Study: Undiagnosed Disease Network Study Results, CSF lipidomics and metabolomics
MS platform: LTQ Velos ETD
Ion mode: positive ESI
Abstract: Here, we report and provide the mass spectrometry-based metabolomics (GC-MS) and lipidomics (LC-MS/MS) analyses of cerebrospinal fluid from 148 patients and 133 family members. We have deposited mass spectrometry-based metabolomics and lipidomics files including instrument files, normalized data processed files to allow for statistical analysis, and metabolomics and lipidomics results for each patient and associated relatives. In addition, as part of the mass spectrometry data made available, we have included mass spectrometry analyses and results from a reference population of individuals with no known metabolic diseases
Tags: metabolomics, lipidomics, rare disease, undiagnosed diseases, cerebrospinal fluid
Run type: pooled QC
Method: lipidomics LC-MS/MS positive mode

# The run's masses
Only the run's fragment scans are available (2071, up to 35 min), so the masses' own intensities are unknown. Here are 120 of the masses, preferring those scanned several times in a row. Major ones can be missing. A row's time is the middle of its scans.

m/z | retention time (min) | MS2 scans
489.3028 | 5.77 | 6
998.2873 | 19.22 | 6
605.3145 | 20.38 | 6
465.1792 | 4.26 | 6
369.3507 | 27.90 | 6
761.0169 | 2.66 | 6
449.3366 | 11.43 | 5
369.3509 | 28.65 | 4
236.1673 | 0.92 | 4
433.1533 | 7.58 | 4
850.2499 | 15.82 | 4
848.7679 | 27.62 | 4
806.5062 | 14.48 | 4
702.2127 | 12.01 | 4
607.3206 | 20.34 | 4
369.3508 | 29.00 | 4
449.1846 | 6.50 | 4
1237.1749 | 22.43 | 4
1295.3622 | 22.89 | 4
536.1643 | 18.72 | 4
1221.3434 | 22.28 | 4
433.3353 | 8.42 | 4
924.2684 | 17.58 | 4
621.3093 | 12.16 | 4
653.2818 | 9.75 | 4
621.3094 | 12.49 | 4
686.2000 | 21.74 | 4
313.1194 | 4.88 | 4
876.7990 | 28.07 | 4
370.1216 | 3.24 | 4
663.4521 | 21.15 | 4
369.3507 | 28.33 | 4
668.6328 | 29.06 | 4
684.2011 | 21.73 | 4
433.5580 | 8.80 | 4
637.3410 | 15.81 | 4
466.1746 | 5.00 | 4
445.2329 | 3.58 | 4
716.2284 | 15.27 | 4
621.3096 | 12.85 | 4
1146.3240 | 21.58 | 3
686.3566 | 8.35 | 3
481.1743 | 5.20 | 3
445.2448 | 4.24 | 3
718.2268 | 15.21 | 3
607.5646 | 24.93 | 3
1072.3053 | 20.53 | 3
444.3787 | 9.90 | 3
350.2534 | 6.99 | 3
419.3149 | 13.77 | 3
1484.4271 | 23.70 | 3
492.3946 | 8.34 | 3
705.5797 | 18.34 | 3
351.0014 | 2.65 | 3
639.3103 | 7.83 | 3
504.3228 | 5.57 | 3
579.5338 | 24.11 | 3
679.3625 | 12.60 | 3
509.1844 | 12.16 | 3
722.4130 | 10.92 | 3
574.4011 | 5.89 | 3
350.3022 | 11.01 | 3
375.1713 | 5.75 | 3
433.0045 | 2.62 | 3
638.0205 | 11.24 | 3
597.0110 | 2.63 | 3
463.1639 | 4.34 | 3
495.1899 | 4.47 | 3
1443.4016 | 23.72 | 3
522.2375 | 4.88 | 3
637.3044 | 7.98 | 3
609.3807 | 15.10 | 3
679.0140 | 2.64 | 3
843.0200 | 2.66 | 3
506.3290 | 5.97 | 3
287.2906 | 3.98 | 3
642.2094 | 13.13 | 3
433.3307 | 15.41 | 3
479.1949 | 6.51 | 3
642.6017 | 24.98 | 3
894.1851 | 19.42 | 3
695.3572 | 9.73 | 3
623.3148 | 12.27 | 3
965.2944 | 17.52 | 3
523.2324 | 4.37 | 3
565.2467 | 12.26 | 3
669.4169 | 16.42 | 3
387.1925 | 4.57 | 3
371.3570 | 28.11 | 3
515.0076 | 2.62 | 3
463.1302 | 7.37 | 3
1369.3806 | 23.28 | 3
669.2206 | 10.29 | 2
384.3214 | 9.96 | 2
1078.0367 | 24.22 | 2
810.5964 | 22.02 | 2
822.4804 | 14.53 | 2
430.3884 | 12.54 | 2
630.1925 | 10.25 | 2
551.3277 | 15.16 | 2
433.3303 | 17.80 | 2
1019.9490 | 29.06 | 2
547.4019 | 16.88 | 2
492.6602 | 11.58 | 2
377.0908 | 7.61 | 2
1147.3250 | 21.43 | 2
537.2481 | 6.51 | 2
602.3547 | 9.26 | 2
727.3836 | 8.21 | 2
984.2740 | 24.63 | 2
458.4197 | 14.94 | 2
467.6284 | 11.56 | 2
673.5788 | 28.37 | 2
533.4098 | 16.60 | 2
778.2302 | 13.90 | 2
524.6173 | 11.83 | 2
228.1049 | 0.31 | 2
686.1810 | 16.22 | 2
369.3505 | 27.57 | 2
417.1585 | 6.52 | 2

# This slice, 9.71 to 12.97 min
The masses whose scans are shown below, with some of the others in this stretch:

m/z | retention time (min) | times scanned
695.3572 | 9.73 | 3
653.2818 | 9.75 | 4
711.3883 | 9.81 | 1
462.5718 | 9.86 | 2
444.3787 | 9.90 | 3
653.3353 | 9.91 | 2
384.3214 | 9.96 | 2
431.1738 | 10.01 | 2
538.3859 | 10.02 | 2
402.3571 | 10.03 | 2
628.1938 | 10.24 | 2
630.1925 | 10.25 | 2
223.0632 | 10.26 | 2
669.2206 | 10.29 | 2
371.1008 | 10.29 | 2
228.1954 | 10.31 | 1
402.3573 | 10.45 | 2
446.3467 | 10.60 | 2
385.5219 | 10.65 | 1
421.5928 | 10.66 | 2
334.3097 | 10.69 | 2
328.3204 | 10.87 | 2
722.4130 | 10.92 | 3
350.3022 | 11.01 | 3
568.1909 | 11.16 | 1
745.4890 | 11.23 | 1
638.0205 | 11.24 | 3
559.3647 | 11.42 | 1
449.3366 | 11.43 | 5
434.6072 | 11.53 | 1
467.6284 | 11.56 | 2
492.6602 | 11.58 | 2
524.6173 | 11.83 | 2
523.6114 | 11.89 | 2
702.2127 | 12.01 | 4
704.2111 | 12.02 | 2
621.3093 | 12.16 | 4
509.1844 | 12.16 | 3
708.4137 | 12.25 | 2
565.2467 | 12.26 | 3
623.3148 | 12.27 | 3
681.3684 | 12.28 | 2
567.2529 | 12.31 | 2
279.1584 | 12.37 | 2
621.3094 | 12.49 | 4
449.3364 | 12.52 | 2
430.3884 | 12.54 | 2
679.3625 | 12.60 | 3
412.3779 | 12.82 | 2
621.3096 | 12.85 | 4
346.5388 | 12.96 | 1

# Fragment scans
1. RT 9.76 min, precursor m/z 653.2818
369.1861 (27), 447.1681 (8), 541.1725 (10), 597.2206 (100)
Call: Level 4: C36H39F3N2O6 | [M+H]+.
Peak formulas, by exact mass:
597.2206 C32H32F3N2O6+
541.1725 C29H26F3NO6+•
447.1681 C27H22F3N2O+

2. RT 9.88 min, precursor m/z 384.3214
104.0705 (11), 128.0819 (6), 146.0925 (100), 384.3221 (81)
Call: C21H42N3O3+; most likely C21H41N3O3 as [M+H]+. No structure assigned. Confidence 0.91. Class: Carboxylic acids and derivatives.
Ranked candidates for C21H41N3O3 [M+H]+:
0.15 CCCCCCCCCCCCCCCC(=O)NC(=N)N(C)CC(=O)OC (in silico)
0.85 none of these
Peak formulas, by exact mass:
384.3221 C21H42N3O3+ (precursor)
146.0925 C5H12N3O2+
128.0819 C5H10N3O+
104.0705 C4H10NO2+

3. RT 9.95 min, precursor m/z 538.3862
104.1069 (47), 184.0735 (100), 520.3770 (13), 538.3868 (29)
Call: Lipid: LPC 19:0 (C27H56NO7P, [M+H]+). Branching and the place of the chain on the backbone are not determined.
Peak formulas, by exact mass:
538.3868 C27H57NO7P+ (precursor)
520.3770 C27H55NO6P+
184.0735 C5H15NO4P+
104.1069 C5H14NO+

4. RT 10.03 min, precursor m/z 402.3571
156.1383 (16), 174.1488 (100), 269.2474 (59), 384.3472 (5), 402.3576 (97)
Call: C23H48NO4+; most likely C23H47NO4 as [M+H]+. No structure assigned. Confidence 0.98.
Peak formulas, by exact mass:
402.3576 C23H48NO4+ (precursor)
384.3472 C23H46NO3+
269.2474 C17H33O2+
174.1488 C9H20NO2+
156.1383 C9H18NO+

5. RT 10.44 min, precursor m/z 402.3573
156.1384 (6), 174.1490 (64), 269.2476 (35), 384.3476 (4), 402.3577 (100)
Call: C23H48NO4+; most likely C23H47NO4 as [M+H]+. No structure assigned. Confidence 0.98.
Peak formulas, by exact mass:
402.3577 C23H48NO4+ (precursor)
384.3476 C23H46NO3+
269.2476 C17H33O2+
174.1490 C9H20NO2+
156.1384 C9H18NO+

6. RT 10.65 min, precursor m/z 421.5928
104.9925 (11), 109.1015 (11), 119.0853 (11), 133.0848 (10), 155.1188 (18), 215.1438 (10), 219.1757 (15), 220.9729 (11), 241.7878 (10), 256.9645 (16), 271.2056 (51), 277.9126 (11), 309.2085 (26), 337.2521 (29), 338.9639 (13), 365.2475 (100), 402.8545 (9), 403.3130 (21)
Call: By mass alone: 119.0853 C9H11+, 109.1015 C8H13+.

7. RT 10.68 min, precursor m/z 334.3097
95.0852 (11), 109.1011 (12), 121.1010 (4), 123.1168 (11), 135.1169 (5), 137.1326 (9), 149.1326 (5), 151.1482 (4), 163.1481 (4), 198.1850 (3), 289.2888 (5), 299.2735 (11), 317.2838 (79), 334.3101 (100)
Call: Ion formula C22H40NO+; adduct and structure open. Confidence 1.00.
Peak formulas, by exact mass:
334.3101 C22H40NO+ (precursor)
317.2838 C22H37O+
299.2735 C22H35+
289.2888 C21H37+
198.1850 C12H24NO+
163.1481 C12H19+
151.1482 C11H19+
149.1326 C11H17+
137.1326 C10H17+
135.1169 C10H15+
123.1168 C9H15+
121.1010 C9H13+
109.1011 C8H13+
95.0852 C7H11+

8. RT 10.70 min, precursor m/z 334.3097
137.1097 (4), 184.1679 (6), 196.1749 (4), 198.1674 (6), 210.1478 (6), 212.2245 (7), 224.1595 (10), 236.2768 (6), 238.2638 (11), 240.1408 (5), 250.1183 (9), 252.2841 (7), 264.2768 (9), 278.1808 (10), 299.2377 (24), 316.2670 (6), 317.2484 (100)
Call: Tentative composition C22H40NO+. A better scan would help confirm this. Some main peaks are unassigned, so the spectrum may be mixed.

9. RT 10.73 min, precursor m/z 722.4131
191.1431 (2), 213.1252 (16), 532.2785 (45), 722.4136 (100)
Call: Tentatively Antioxidant TH-1790, Cc1cc(C(C)(C)C)c(O)c(C)c1Cn1c(=O)n(Cc2c(C)cc(C(C)(C)C)c(O)c2C)c(=O)n(Cc2c(C)cc(C(C)(C)C)c(O)c2C)c1=O (C42H57N3O6, [M+Na]+). Confidence 0.57. Class: Benzene and substituted derivatives.
Ranked candidates for C42H57N3O6 [M+Na]+:
0.57 Antioxidant TH-1790, Cc1cc(C(C)(C)C)c(O)c(C)c1Cn1c(=O)n(Cc2c(C)cc(C(C)(C)C)c(O)c2C)c(=O)n(Cc2c(C)cc(C(C)(C)C)c(O)c2C)c1=O
0.04 CCc1cc(Cn2c(=O)n(Cc3cc(CC)c(O)c(C(C)(C)C)c3)c(=O)n(Cc3cc(CC)c(O)c(C(C)(C)C)c3)c2=O)cc(C(C)(C)C)c1O
0.04 CC(C)c1cc(Cn2c(=O)n(Cc3cc(C(C)C)c(O)c(C(C)C)c3)c(=O)n(Cc3cc(C(C)C)c(O)c(C(C)C)c3)c2=O)cc(C(C)C)c1O
0.35 none of these
Peak formulas, by exact mass:
722.4136 C42H57N3NaO6+ (precursor)
213.1252 C13H18NaO+
191.1431 C13H19O+

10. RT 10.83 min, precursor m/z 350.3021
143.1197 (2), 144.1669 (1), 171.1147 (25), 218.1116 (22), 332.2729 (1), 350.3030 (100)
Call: Ion formula C20H41NNaO2+; adduct and structure open. Another ion of the same compound would help confirm this. Confidence 0.98.

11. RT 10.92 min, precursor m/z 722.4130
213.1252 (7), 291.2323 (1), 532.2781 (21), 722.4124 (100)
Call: Tentatively Antioxidant TH-1790, Cc1cc(C(C)(C)C)c(O)c(C)c1Cn1c(=O)n(Cc2c(C)cc(C(C)(C)C)c(O)c2C)c(=O)n(Cc2c(C)cc(C(C)(C)C)c(O)c2C)c1=O (C42H57N3O6, [M+Na]+). Confidence 0.57. Class: Benzene and substituted derivatives.
Ranked candidates for C42H57N3O6 [M+Na]+:
0.57 Antioxidant TH-1790, Cc1cc(C(C)(C)C)c(O)c(C)c1Cn1c(=O)n(Cc2c(C)cc(C(C)(C)C)c(O)c2C)c(=O)n(Cc2c(C)cc(C(C)(C)C)c(O)c2C)c1=O
0.04 CCc1cc(Cn2c(=O)n(Cc3cc(CC)c(O)c(C(C)(C)C)c3)c(=O)n(Cc3cc(CC)c(O)c(C(C)(C)C)c3)c2=O)cc(C(C)(C)C)c1O
0.04 CC(C)c1cc(Cn2c(=O)n(Cc3cc(C(C)C)c(O)c(C(C)C)c3)c(=O)n(Cc3cc(C(C)C)c(O)c(C(C)C)c3)c2=O)cc(C(C)C)c1O
0.35 none of these
Peak formulas, by exact mass:
722.4124 C42H57N3NaO6+ (precursor)
532.2781 C29H39N3NaO5+
291.2323 C19H31O2+
213.1252 C13H18NaO+

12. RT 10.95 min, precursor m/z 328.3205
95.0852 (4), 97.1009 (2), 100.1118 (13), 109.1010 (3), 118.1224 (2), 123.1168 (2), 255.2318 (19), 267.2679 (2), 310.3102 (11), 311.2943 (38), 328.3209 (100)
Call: Tentatively NAE 18:0, CCCCCCCCCCCCCCCCCC(=O)NCCO or a related isomer (C20H41NO2, [M+H]+). Confidence 0.67. Class: Organonitrogen compounds.
Peak formulas, by exact mass:
328.3209 C20H42NO2+ (precursor)
311.2943 C20H39O2+
310.3102 C20H40NO+
267.2679 C18H35O+
255.2318 C16H31O2+
123.1168 C9H15+
118.1224 C6H16NO+
109.1010 C8H13+
100.1118 C6H14N+
97.1009 C7H13+
95.0852 C7H11+

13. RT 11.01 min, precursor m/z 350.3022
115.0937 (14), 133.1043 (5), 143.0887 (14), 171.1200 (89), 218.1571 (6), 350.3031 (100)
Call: Ion formula C20H41NNaO2+; adduct and structure open. Another ion of the same compound would help confirm this. Some main peaks are unassigned, so the spectrum may be mixed.

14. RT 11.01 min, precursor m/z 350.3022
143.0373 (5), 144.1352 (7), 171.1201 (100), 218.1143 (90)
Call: Ion formula C20H41NNaO2+; adduct and structure open. Another ion of the same compound would help confirm this. Some main peaks are unassigned, so the spectrum may be mixed.

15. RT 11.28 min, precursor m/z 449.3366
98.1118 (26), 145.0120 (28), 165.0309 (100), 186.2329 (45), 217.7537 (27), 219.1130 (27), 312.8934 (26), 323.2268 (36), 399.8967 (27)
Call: Tentative composition C26H45N2O4+. A better scan would help confirm this.

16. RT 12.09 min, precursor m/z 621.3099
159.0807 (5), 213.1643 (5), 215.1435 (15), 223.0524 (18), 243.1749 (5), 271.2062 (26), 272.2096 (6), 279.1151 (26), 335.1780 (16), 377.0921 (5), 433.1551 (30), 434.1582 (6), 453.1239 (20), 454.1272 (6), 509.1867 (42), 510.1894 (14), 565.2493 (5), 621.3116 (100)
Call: C33H51O7P2+; most likely C33H50O7P2 as [M+H]+. No structure assigned. Confidence 0.95. Class: Benzene and substituted derivatives.
Peak formulas, by exact mass:
621.3116 C33H51O7P2+ (precursor)
565.2493 C29H43O7P2+
509.1867 C25H35O7P2+
453.1239 C21H27O7P2+
433.1551 C19H31O7P2+
377.0921 C15H23O7P2+
335.1780 C19H28O3P+
279.1151 C15H20O3P+
271.2062 C19H27O+
243.1749 C17H23O+
223.0524 C11H12O3P+
215.1435 C15H19O+
213.1643 C16H21+
159.0807 C11H11O+

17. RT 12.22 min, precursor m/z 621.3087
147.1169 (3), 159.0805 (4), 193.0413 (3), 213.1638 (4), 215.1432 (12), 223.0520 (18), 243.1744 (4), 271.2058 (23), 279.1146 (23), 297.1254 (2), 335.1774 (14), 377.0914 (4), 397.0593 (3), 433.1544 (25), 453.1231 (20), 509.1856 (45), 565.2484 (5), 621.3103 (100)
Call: C33H51O7P2+; most likely C33H50O7P2 as [M+H]+. No structure assigned. Confidence 0.96. Class: Benzene and substituted derivatives.
Peak formulas, by exact mass:
621.3103 C33H51O7P2+ (precursor)
565.2484 C29H43O7P2+
509.1856 C25H35O7P2+
453.1231 C21H27O7P2+
433.1544 C19H31O7P2+
397.0593 C17H19O7P2+
377.0914 C15H23O7P2+
335.1774 C19H28O3P+
297.1254 C15H22O4P+
279.1146 C15H20O3P+
271.2058 C19H27O+
243.1744 C17H23O+
223.0520 C11H12O3P+
215.1432 C15H19O+
213.1638 C16H21+
159.0805 C11H11O+
147.1169 C11H15+

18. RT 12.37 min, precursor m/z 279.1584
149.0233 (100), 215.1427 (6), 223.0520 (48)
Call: C16H23O4+; most likely C16H22O4 as [M+H]+. No structure assigned. Confidence 0.99. Class: Benzene and substituted derivatives.
Peak formulas, by exact mass:
215.1427 C15H19O+
149.0233 C8H5O3+

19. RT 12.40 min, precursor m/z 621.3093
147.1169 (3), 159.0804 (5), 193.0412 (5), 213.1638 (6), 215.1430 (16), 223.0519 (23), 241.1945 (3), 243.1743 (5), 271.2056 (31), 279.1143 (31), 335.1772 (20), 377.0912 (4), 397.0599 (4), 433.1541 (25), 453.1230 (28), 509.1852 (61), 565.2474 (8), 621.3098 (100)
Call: C33H51O7P2+; most likely C33H50O7P2 as [M+H]+. No structure assigned. Confidence 0.96. Class: Benzene and substituted derivatives.
Peak formulas, by exact mass:
621.3098 C33H51O7P2+ (precursor)
565.2474 C29H43O7P2+
509.1852 C25H35O7P2+
453.1230 C21H27O7P2+
433.1541 C19H31O7P2+
397.0599 C17H19O7P2+
377.0912 C15H23O7P2+
335.1772 C19H28O3P+
279.1143 C15H20O3P+
271.2056 C19H27O+
243.1743 C17H23O+
241.1945 C18H25+
223.0519 C11H12O3P+
215.1430 C15H19O+
213.1638 C16H21+
159.0804 C11H11O+
147.1169 C11H15+

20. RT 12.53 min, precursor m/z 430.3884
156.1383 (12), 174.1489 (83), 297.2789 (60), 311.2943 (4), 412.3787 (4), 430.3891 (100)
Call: C25H52NO4+; most likely C25H51NO4 as [M+H]+. No structure assigned. Confidence 0.98. Class: Fatty Acyls.
Ranked candidates for C25H51NO4 [M+H]+:
0.17 CCCCCCCCCCCCCCCC(=O)OC(C)CN(CC(C)O)CC(C)O (in silico)
0.83 none of these
Peak formulas, by exact mass:
430.3891 C25H52NO4+ (precursor)
412.3787 C25H50NO3+
311.2943 C20H39O2+
297.2789 C19H37O2+
174.1489 C9H20NO2+
156.1383 C9H18NO+

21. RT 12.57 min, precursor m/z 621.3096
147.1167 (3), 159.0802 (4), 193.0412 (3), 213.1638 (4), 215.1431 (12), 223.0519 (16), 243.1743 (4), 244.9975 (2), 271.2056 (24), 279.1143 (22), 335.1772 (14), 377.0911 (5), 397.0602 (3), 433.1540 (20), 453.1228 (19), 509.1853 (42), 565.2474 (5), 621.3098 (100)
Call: C33H51O7P2+; most likely C33H50O7P2 as [M+H]+. No structure assigned. Confidence 0.96. Class: Benzene and substituted derivatives.
Peak formulas, by exact mass:
621.3098 C33H51O7P2+ (precursor)
565.2474 C29H43O7P2+
509.1853 C25H35O7P2+
453.1228 C21H27O7P2+
433.1540 C19H31O7P2+
397.0602 C17H19O7P2+
377.0911 C15H23O7P2+
335.1772 C19H28O3P+
279.1143 C15H20O3P+
271.2056 C19H27O+
244.9975 C5H11O7P2+
243.1743 C17H23O+
223.0519 C11H12O3P+
215.1431 C15H19O+
213.1638 C16H21+
159.0802 C11H11O+
147.1167 C11H15+

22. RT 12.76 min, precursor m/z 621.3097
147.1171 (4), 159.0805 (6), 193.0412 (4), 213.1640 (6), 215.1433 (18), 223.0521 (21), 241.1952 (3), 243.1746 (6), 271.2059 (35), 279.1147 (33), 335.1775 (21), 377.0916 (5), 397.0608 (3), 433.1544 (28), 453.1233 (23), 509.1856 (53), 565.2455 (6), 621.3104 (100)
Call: C33H51O7P2+; most likely C33H50O7P2 as [M+H]+. No structure assigned. Confidence 0.96. Class: Benzene and substituted derivatives.
Peak formulas, by exact mass:
621.3104 C33H51O7P2+ (precursor)
509.1856 C25H35O7P2+
453.1233 C21H27O7P2+
433.1544 C19H31O7P2+
397.0608 C17H19O7P2+
377.0916 C15H23O7P2+
335.1775 C19H28O3P+
279.1147 C15H20O3P+
271.2059 C19H27O+
243.1746 C17H23O+
241.1952 C18H25+
223.0521 C11H12O3P+
215.1433 C15H19O+
213.1640 C16H21+
159.0805 C11H11O+
147.1171 C11H15+

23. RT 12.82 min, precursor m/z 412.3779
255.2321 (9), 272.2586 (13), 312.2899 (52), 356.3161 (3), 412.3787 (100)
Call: C25H50NO3+; most likely C25H49NO3 as [M+H]+. No structure assigned. Confidence 0.88. Class: Fatty Acyls.
Ranked candidates for C25H49NO3 [M+H]+:
0.18 CCCCCCCCCCCCCC(=O)OCCN1C(C)(C)CC(O)CC1(C)C (in silico)
0.82 none of these
Peak formulas, by exact mass:
412.3787 C25H50NO3+ (precursor)
356.3161 C21H42NO3+
312.2899 C19H38NO2+
272.2586 C16H34NO2+
255.2321 C16H31O2+

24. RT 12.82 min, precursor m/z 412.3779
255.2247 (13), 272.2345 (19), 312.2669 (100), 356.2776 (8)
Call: Ion formula C25H50NO3+; adduct and structure open. Confidence 0.96. Class: Fatty Acyls. A better scan would help confirm this.

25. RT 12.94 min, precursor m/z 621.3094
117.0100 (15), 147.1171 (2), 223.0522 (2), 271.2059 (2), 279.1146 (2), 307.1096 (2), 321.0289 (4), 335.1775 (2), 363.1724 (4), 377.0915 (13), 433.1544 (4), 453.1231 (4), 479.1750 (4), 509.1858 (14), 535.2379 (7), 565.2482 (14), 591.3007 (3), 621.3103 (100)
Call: C33H51O7P2+; most likely C33H50O7P2 as [M+H]+. No structure assigned. A better scan would help confirm this. Confidence 0.74.
Ranked candidates for C33H50O7P2 [M+H]+:
0.26 CC(C)(C)c1ccc(OP2OCC3(CO2)COP(=O)(Oc2ccc(C(C)(C)C)cc2C(C)(C)C)OC3)c(C(C)(C)C)c1
0.03 CC(C)(C)c1ccc(OP2(=O)OCC3(CO2)COP(=O)(c2ccc(C(C)(C)C)cc2C(C)(C)C)OC3)c(C(C)(C)C)c1 (in silico)
0.71 none of these
Peak formulas, by exact mass:
621.3103 C33H51O7P2+ (precursor)
591.3007 C32H49O6P2+
565.2482 C29H43O7P2+
535.2379 C28H41O6P2+
509.1858 C25H35O7P2+
479.1750 C24H33O6P2+
453.1231 C21H27O7P2+
433.1544 C19H31O7P2+
377.0915 C15H23O7P2+
363.1724 C20H28O4P+
335.1775 C19H28O3P+
321.0289 C11H15O7P2+
307.1096 C16H20O4P+
279.1146 C15H20O3P+
271.2059 C19H27O+
223.0522 C11H12O3P+
147.1171 C11H15+

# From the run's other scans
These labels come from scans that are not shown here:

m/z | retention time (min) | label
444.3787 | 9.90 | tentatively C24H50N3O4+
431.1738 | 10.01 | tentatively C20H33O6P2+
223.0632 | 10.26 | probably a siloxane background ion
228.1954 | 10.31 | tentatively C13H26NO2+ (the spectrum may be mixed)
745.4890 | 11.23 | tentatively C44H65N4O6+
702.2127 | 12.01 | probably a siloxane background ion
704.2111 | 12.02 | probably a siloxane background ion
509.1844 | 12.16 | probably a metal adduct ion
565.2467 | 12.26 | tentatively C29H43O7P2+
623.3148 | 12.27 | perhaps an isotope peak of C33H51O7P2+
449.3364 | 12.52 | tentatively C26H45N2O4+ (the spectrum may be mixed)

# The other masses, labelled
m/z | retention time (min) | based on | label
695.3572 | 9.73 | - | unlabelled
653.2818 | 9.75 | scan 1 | probably C36H39F3N2O6 [M+H]+
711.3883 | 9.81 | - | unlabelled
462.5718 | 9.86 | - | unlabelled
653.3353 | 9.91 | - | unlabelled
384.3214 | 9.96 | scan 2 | probably C21H41N3O3 [M+H]+
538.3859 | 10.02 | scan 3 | LPC 19:0, C27H56NO7P [M+H]+
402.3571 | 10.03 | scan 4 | probably C23H47NO4 [M+H]+
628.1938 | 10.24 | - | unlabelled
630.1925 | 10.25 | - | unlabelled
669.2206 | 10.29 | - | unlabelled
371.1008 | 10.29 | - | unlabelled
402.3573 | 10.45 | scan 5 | probably C23H47NO4 [M+H]+
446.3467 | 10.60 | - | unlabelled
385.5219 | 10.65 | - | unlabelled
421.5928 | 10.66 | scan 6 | unlabelled
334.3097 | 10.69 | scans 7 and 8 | C22H40NO+
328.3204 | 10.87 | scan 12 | tentatively NAE 18:0 or an isomer, C20H41NO2 [M+H]+
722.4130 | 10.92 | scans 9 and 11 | tentatively Antioxidant TH-1790, C42H57N3O6 [M+Na]+, usually a lab contaminant
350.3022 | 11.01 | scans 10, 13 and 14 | probably C20H41NNaO2+
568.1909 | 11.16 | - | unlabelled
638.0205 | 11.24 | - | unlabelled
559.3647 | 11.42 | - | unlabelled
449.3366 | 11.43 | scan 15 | tentatively C26H45N2O4+
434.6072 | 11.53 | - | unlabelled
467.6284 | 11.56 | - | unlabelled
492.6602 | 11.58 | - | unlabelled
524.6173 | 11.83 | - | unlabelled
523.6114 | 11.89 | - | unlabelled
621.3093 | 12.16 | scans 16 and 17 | probably C33H50O7P2 [M+H]+
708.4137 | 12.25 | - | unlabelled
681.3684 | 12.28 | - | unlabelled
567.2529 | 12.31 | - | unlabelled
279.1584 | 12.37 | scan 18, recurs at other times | probably C16H22O4 [M+H]+ (perhaps background, or a peak's tail)
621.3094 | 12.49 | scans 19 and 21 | probably C33H50O7P2 [M+H]+
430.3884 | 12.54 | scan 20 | probably C25H51NO4 [M+H]+
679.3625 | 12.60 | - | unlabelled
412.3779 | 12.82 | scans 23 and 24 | probably C25H49NO3 [M+H]+
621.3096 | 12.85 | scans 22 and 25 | probably C33H50O7P2 [M+H]+
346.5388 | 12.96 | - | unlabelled